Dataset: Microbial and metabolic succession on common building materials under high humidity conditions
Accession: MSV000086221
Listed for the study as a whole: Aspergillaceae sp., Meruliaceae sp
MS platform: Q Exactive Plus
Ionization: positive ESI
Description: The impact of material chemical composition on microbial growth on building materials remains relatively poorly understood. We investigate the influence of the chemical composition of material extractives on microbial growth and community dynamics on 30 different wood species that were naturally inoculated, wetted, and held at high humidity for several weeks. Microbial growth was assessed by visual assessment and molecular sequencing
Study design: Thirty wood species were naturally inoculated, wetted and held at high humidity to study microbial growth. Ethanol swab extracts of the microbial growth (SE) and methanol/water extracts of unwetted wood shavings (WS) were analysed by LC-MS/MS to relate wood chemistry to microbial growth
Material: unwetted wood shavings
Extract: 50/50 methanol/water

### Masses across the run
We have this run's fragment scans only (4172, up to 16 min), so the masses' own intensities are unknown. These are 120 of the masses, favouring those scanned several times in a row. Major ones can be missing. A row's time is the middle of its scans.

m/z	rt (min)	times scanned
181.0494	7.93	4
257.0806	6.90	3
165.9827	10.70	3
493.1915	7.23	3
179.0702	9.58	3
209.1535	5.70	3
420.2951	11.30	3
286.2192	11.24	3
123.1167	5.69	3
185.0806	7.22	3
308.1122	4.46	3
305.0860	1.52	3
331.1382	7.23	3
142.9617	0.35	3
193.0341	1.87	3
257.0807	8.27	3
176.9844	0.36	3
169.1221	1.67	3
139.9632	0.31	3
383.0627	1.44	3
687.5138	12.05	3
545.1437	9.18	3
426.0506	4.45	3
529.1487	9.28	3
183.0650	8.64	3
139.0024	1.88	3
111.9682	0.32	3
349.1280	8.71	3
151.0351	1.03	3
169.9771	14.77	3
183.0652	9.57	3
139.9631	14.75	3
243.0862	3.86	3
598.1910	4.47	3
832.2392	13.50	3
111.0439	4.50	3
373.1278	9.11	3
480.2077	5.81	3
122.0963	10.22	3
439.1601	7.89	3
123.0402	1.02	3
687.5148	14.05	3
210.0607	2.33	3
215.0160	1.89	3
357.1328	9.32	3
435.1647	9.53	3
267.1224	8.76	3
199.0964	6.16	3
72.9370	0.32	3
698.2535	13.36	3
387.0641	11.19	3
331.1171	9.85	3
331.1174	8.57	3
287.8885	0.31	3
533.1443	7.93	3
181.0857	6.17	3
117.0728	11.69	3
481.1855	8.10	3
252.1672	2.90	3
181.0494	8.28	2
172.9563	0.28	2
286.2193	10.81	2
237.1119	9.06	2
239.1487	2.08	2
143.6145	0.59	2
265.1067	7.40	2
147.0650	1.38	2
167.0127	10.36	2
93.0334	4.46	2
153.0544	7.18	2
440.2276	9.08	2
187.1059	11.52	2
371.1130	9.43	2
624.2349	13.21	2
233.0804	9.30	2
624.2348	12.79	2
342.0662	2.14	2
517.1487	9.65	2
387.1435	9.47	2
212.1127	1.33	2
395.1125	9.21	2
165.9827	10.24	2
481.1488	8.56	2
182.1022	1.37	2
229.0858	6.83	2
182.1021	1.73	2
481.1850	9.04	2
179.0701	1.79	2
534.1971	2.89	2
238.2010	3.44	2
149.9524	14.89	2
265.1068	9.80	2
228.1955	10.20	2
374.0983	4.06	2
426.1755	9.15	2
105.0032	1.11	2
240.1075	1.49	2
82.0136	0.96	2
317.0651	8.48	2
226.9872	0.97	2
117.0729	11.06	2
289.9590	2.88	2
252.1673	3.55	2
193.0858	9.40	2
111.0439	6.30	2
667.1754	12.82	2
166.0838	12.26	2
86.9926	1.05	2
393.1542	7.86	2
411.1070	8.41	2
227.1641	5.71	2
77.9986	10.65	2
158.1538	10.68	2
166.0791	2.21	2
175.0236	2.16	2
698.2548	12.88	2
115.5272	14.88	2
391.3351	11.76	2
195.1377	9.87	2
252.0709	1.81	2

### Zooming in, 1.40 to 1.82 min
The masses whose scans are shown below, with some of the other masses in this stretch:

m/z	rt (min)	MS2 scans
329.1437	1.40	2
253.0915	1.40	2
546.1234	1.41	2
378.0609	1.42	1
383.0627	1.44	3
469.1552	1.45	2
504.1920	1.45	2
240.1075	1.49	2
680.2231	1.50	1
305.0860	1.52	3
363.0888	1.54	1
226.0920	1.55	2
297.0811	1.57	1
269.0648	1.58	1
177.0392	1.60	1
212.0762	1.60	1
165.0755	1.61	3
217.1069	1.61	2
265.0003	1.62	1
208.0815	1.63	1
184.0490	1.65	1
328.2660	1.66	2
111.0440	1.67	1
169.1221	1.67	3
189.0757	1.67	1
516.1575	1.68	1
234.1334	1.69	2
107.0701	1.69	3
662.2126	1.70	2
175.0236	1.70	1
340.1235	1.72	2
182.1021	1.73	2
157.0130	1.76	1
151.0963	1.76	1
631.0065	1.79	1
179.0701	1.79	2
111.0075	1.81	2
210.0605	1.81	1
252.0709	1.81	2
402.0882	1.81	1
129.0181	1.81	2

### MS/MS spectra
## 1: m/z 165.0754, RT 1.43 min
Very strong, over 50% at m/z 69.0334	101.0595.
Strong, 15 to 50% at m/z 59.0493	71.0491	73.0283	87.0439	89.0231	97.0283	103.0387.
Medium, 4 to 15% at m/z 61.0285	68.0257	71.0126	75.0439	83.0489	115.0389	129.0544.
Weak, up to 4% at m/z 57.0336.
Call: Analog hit: 1,6-anhydro-b-glucose | OC1C2COC(O2)C(O)C1O | [M+H]+ | delta +2.0157 | +H2. Ion C6H13O5+, neutral C6H12O5. The link is tentative.
Fragment ions:
  57.0336: C3H5O+
  59.0493: C3H7O+
  61.0285: C2H5O2+
  69.0334: C4H5O+
  71.0491: C4H7O+ (loss of C2H6O4)
  73.0283: C3H5O2+ (loss of C3H8O3)
  75.0439: C3H7O2+ (loss of C3H6O3)
  83.0489: C5H7O+
  87.0439: C4H7O2+ (loss of C2H6O3)
  97.0283: C5H5O2+
  101.0595: C5H9O2+ (loss of CH2O2 + H2O)
  103.0387: C4H7O3+ (loss of C2H6O2)
  115.0389: C5H7O3+
  129.0544: C6H9O3+ (loss of 2 H2O)

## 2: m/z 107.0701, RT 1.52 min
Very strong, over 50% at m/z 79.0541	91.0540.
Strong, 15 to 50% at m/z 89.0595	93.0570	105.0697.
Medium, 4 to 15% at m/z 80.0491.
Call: Ion formula C4H11O3+; adduct and structure open. Much of the strong signal is not assigned to this ion.

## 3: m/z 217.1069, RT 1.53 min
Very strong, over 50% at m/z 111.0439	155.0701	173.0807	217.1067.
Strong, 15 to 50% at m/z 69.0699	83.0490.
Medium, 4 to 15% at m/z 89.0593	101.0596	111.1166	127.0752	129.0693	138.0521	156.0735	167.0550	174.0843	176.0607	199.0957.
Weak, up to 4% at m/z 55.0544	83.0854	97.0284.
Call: Ion formula C10H17O5+; adduct and structure open.
Fragment ions:
  69.0699: C5H9+
  83.0490: C5H7O+
  89.0593: C4H9O2+
  101.0596: C5H9O2+
  111.0439: C6H7O2+
  111.1166: C8H15+
  127.0752: C7H11O2+ (loss of C3H6O3)
  155.0701: C8H11O3+ (loss of C2H6O2)
  173.0807: C8H13O4+ (loss of C2H4O)
  199.0957: C10H15O4+ (loss of H2O)
  217.1067: precursor

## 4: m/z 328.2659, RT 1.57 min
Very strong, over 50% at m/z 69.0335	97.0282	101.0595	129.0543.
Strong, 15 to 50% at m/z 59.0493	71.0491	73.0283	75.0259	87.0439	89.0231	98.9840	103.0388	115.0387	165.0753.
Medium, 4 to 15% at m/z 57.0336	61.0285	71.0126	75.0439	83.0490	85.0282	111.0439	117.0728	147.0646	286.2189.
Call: Fragments with one fitting formula: 115.0387 C5H7O3+, 103.0388 C4H7O3+, 89.0231 C3H5O3+, 87.0439 C4H7O2+, 85.0282 C4H5O2+, 75.0439 C3H7O2+, 73.0283 C3H5O2+, 71.0126 C3H3O2+, 61.0285 C2H5O2+, 59.0493 C3H7O+, 57.0336 C3H5O+. Formula: undetermined. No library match.

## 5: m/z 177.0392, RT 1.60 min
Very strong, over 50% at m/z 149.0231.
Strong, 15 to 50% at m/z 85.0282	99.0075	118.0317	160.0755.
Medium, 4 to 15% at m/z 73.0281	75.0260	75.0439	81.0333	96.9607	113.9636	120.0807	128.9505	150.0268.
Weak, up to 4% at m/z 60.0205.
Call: Ion C6H9O6+, likely [M+H]+ of C6H8O6; structure open. Much of the strong signal is not assigned to this ion.

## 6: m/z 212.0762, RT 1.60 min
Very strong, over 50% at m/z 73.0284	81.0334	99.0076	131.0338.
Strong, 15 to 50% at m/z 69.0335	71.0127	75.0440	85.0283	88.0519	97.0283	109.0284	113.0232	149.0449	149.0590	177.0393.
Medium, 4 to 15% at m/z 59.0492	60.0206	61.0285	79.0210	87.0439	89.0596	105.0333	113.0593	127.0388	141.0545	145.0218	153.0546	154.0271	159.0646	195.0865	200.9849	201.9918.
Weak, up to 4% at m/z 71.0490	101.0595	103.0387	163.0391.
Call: Likely 2,3,4,5-tetrahydroxy-6-oxohexanoic acid, O=CC(O)C(O)C(O)C(O)C(=O)O or a close isomer (C6H10O7, [M+NH4]+).
Fragment ions:
  59.0492: C3H7O+
  61.0285: C2H5O2+
  69.0335: C4H5O+
  71.0127: C3H3O2+
  73.0284: C3H5O2+
  75.0440: C3H7O2+
  81.0334: C5H5O+
  85.0283: C4H5O2+
  87.0439: C4H7O2+
  89.0596: C4H9O2+
  97.0283: C5H5O2+
  99.0076: C4H3O3+
  113.0232: C5H5O3+
  131.0338: C5H7O4+
  149.0449: C5H9O5+ (loss of CH5NO2)
  177.0393: C6H9O6+ (loss of H2O + NH3)

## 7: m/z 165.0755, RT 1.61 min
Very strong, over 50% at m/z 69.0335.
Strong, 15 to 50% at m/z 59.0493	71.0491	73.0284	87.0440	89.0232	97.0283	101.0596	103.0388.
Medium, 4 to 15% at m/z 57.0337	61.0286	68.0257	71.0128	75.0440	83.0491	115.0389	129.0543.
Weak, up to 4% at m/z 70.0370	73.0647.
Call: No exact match. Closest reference: 1,6-anhydro-b-glucose, OC1C2COC(O2)C(O)C1O ([M+H]+ 163.0601), shifted by +2.0157 (+H2). So [M+H]+ of C6H12O5. The scaffold is a hypothesis.
Fragment ions:
  57.0337: C3H5O+
  59.0493: C3H7O+
  61.0286: C2H5O2+
  69.0335: C4H5O+
  71.0491: C4H7O+ (loss of C2H6O4)
  73.0284: C3H5O2+ (loss of C3H8O3)
  73.0647: C4H9O+ (loss of C2H4O4)
  75.0440: C3H7O2+ (loss of C3H6O3)
  83.0491: C5H7O+
  87.0440: C4H7O2+ (loss of C2H6O3)
  97.0283: C5H5O2+
  101.0596: C5H9O2+ (loss of CH2O2 + H2O)
  103.0388: C4H7O3+ (loss of C2H6O2)
  115.0389: C5H7O3+
  129.0543: C6H9O3+ (loss of 2 H2O)

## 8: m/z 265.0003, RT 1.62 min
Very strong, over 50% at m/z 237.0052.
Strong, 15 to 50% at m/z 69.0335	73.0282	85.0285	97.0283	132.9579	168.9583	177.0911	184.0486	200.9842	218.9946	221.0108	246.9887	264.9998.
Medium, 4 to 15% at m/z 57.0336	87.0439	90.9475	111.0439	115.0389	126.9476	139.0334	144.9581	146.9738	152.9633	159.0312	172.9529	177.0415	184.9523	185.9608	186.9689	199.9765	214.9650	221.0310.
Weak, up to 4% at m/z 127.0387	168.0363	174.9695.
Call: Reads as iron adduct ion (FeC7H13O7+).

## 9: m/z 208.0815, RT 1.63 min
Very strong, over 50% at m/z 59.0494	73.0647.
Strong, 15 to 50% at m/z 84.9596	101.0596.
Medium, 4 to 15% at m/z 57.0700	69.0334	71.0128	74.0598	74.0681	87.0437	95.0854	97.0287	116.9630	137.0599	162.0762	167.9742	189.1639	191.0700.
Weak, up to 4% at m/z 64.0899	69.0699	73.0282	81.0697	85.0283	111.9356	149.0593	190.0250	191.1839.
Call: Ion formula C7H14NO6+; adduct and structure open.
Fragment ions:
  57.0700: C4H9+
  59.0494: C3H7O+
  69.0334: C4H5O+
  71.0128: C3H3O2+
  73.0647: C4H9O+
  74.0598: C3H8NO+
  87.0437: C4H7O2+
  97.0287: C5H5O2+
  101.0596: C5H9O2+
  162.0762: C6H12NO4+ (loss of CH2O2)

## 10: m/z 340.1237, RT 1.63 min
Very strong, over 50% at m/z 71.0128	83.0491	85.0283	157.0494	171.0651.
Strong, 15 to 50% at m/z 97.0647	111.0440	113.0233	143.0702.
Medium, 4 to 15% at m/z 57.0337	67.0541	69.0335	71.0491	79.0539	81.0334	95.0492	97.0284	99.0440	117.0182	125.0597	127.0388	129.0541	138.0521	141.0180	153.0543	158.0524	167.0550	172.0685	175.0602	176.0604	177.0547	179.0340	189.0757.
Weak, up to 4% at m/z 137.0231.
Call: Ion C12H22NO10+, likely [M+NH4]+ of C12H18O10; structure open.
Ranked candidates for C12H18O10 [M+NH4]+:
  Lepidimoic acid, CC1OC(O)C(OC2OC(C(=O)O)=CC(O)C2O)C(O)C1O 0.17
  CC(O)C(O)C(O)C(C=O)OC1OC(C(=O)O)=CC(O)C1O 0.03
  not listed 0.80
Fragment ions:
  57.0337: C3H5O+
  67.0541: C5H7+
  69.0335: C4H5O+
  71.0128: C3H3O2+
  71.0491: C4H7O+
  79.0539: C6H7+
  81.0334: C5H5O+
  83.0491: C5H7O+
  85.0283: C4H5O2+
  95.0492: C6H7O+
  97.0284: C5H5O2+
  97.0647: C6H9O+
  99.0440: C5H7O2+
  111.0440: C6H7O2+
  113.0233: C5H5O3+
  117.0182: C4H5O4+
  125.0597: C7H9O2+
  127.0388: C6H7O3+
  129.0541: C6H9O3+
  141.0180: C6H5O4+
  143.0702: C7H11O3+
  153.0543: C8H9O3+
  157.0494: C7H9O4+
  167.0550: C5H11O6+
  171.0651: C8H11O4+
  175.0602: C7H11O5+
  177.0547: C10H9O3+
  179.0340: C9H7O4+
  189.0757: C8H13O5+

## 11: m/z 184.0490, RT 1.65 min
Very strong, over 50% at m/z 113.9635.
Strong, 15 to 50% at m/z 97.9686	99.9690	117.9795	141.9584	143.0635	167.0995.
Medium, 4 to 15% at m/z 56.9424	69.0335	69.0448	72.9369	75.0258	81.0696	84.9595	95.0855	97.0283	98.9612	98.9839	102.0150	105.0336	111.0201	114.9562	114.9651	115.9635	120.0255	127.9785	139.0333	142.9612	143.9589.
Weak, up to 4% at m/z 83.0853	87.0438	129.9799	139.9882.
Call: Fragments with one fitting formula: 69.0448 C3H5N2+. Formula: undetermined. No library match.

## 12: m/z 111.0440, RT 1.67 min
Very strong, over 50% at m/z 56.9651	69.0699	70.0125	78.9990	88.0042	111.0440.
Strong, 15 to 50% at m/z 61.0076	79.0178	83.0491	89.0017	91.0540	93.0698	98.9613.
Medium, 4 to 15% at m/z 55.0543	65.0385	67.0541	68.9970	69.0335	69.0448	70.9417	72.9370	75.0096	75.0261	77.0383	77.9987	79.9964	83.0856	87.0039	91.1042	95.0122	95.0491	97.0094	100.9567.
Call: Ion C6H7O2+, likely [M+H]+ of C6H6O2; structure open. Much of the strong signal is not assigned to this ion.

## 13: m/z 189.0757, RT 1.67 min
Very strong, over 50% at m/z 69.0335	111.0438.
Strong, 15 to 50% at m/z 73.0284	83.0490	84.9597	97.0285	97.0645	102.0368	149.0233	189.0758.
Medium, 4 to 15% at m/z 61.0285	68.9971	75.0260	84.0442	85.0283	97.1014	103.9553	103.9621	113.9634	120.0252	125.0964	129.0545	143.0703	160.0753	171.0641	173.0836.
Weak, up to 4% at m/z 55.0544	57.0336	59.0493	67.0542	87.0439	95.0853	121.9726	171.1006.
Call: Ion formula C8H13O5+; adduct and structure open.
Ranked candidates for C8H12O5 [M+H]+:
  COC1OC(CO)C2CC(=O)OC12 0.10
  methyl 2-[(2S,4S)-4-hydroxy-6-oxooxan-2-yl]acetate, COC(=O)CC1CC(O)CC(=O)O1 0.06
  not listed 0.84
Fragment ions:
  61.0285: C2H5O2+
  68.9971: C3HO2+
  69.0335: C4H5O+
  73.0284: C3H5O2+
  83.0490: C5H7O+
  85.0283: C4H5O2+
  97.0285: C5H5O2+ (loss of C3H8O3)
  97.0645: C6H9O+ (loss of C2H4O4)
  111.0438: C6H7O2+ (loss of C2H6O3)
  129.0545: C6H9O3+ (loss of C2H4O2)
  143.0703: C7H11O3+ (loss of CH2O2)
  171.0641: C8H11O4+ (loss of H2O)
  189.0758: precursor

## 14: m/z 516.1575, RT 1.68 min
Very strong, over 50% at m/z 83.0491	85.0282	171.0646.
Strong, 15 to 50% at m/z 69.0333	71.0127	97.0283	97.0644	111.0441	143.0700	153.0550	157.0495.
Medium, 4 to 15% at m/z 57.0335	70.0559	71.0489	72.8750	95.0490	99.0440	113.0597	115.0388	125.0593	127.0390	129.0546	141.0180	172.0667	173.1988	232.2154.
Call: Fragments with one fitting formula: 153.0550 C8H9O3+, 129.0546 C6H9O3+, 127.0390 C6H7O3+, 115.0388 C5H7O3+, 85.0282 C4H5O2+, 71.0127 C3H3O2+, 57.0335 C3H5O+. Candidate ion formulas, none certain: C18H30NO16+, score 0.45. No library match.

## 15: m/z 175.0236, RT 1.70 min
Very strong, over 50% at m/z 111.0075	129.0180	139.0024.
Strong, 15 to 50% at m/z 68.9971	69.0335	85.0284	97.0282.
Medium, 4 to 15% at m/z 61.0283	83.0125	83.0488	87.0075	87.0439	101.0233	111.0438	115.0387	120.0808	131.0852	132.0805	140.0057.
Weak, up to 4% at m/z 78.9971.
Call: Level 4: C6H7O6+.
Fragment ions:
  61.0283: C2H5O2+
  68.9971: C3HO2+
  69.0335: C4H5O+
  83.0125: C4H3O2+ (loss of C2H4O4)
  85.0284: C4H5O2+ (loss of C2H2O4)
  87.0075: C3H3O3+ (loss of C3H4O3)
  87.0439: C4H7O2+ (loss of C2O4)
  97.0282: C5H5O2+ (loss of CH2O4)
  101.0233: C4H5O3+ (loss of C2H2O3)
  111.0075: C5H3O3+ (loss of CH2O2 + H2O)
  129.0180: C5H5O4+ (loss of CH2O2)

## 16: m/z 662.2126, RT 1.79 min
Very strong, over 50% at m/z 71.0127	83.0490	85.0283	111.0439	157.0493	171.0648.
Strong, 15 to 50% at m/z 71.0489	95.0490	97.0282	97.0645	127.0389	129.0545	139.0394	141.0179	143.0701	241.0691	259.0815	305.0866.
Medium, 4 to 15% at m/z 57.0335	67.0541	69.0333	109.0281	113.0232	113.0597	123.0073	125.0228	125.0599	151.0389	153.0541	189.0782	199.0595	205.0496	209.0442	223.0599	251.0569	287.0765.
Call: Appears at about the same time as scan 10, and the two masses fit one molecule, C12H18O10, as [M+NH4]+ there and [2M+NH4]+ here. So this ion is probably C24H40NO20+.
Fragment ions:
  57.0335: C3H5O+
  67.0541: C5H7+
  69.0333: C4H5O+
  71.0127: C3H3O2+
  71.0489: C4H7O+
  83.0490: C5H7O+
  85.0283: C4H5O2+
  95.0490: C6H7O+
  97.0282: C5H5O2+
  97.0645: C6H9O+
  109.0281: C6H5O2+
  111.0439: C6H7O2+
  113.0232: C5H5O3+
  113.0597: C6H9O2+
  125.0228: C6H5O3+
  125.0599: C7H9O2+
  127.0389: C6H7O3+
  129.0545: C6H9O3+
  139.0394: C7H7O3+
  141.0179: C6H5O4+
  143.0701: C7H11O3+
  151.0389: C8H7O3+
  153.0541: C8H9O3+
  157.0493: C7H9O4+
  171.0648: C8H11O4+
  199.0595: C9H11O5+
  205.0496: C11H9O4+
  209.0442: C10H9O5+
  223.0599: C11H11O5+
  241.0691: C11H13O6+
  259.0815: C11H15O7+
  287.0765: C12H15O8+
  305.0866: C12H17O9+

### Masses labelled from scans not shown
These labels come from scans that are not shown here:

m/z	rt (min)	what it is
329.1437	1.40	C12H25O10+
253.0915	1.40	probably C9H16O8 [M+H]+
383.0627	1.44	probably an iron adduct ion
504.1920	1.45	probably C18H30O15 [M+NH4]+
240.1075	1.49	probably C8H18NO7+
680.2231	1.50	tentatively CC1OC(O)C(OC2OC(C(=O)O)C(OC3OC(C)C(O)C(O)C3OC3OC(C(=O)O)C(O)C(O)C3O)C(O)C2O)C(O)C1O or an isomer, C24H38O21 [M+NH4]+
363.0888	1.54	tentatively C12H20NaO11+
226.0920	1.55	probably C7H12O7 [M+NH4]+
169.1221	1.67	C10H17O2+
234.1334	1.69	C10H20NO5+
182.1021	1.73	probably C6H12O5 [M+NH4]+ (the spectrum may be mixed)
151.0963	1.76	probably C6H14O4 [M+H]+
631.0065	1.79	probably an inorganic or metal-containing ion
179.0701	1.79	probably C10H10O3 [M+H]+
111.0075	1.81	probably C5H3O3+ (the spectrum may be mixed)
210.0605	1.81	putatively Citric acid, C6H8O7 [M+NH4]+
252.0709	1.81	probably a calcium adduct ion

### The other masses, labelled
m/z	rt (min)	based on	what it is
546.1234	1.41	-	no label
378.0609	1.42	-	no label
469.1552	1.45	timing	probably [M+H-H2O]+ of the molecule that gives 504.1920 (C18H30O15)
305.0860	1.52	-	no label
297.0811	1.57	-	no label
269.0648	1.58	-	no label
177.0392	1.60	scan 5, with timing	probably [M+H-H2O]+ of the molecule that gives 212.0762 (likely 2,3,4,5-tetrahydroxy-6-oxohexanoic acid or an isomer)
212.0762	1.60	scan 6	likely 2,3,4,5-tetrahydroxy-6-oxohexanoic acid or an isomer, C6H10O7 [M+NH4]+
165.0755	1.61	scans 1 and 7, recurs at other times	probably C6H12O5 [M+H]+ (perhaps background, or a peak's tail)
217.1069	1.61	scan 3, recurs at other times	C10H17O5+ (perhaps background, or a peak's tail)
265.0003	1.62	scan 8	probably an iron adduct ion
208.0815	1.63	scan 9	C7H14NO6+
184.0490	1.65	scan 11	no label
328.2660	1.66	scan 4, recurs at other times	no label (perhaps background, or a peak's tail)
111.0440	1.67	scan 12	probably C6H6O2 [M+H]+ (the spectrum may be mixed)
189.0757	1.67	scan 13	C8H13O5+
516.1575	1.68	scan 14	no label
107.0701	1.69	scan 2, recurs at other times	probably C4H11O3+ (the spectrum may be mixed) (perhaps background, or a peak's tail)
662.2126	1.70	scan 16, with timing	probably [2M+NH4]+ of the molecule that gives 340.1235 (C12H18O10)
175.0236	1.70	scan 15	C6H7O6+
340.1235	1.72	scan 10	probably C12H18O10 [M+NH4]+
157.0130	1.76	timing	probably [M+H-2H2O]+ of the molecule that gives 210.0605 (putatively Citric acid)
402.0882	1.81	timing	probably [2M+NH4]+ of the molecule that gives 210.0605 (putatively Citric acid)
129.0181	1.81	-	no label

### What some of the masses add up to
- At 1.45 min, 2 masses probably come from one molecule, C18H30O15: 504.1920 [M+NH4]+ and 469.1552 [M+H-H2O]+.
- At 1.60 min, 2 masses probably come from one molecule, likely 2,3,4,5-tetrahydroxy-6-oxohexanoic acid or an isomer (C6H10O7): 212.0762 [M+NH4]+ and 177.0392 [M+H-H2O]+.
- At 1.72 min, 2 masses probably come from one molecule, C12H18O10: 340.1235 [M+NH4]+ and 662.2126 [2M+NH4]+.
- At 1.81 min, 3 masses probably come from one molecule, putatively Citric acid (C6H8O7): 210.0605 [M+NH4]+, 157.0130 [M+H-2H2O]+ and 402.0882 [2M+NH4]+.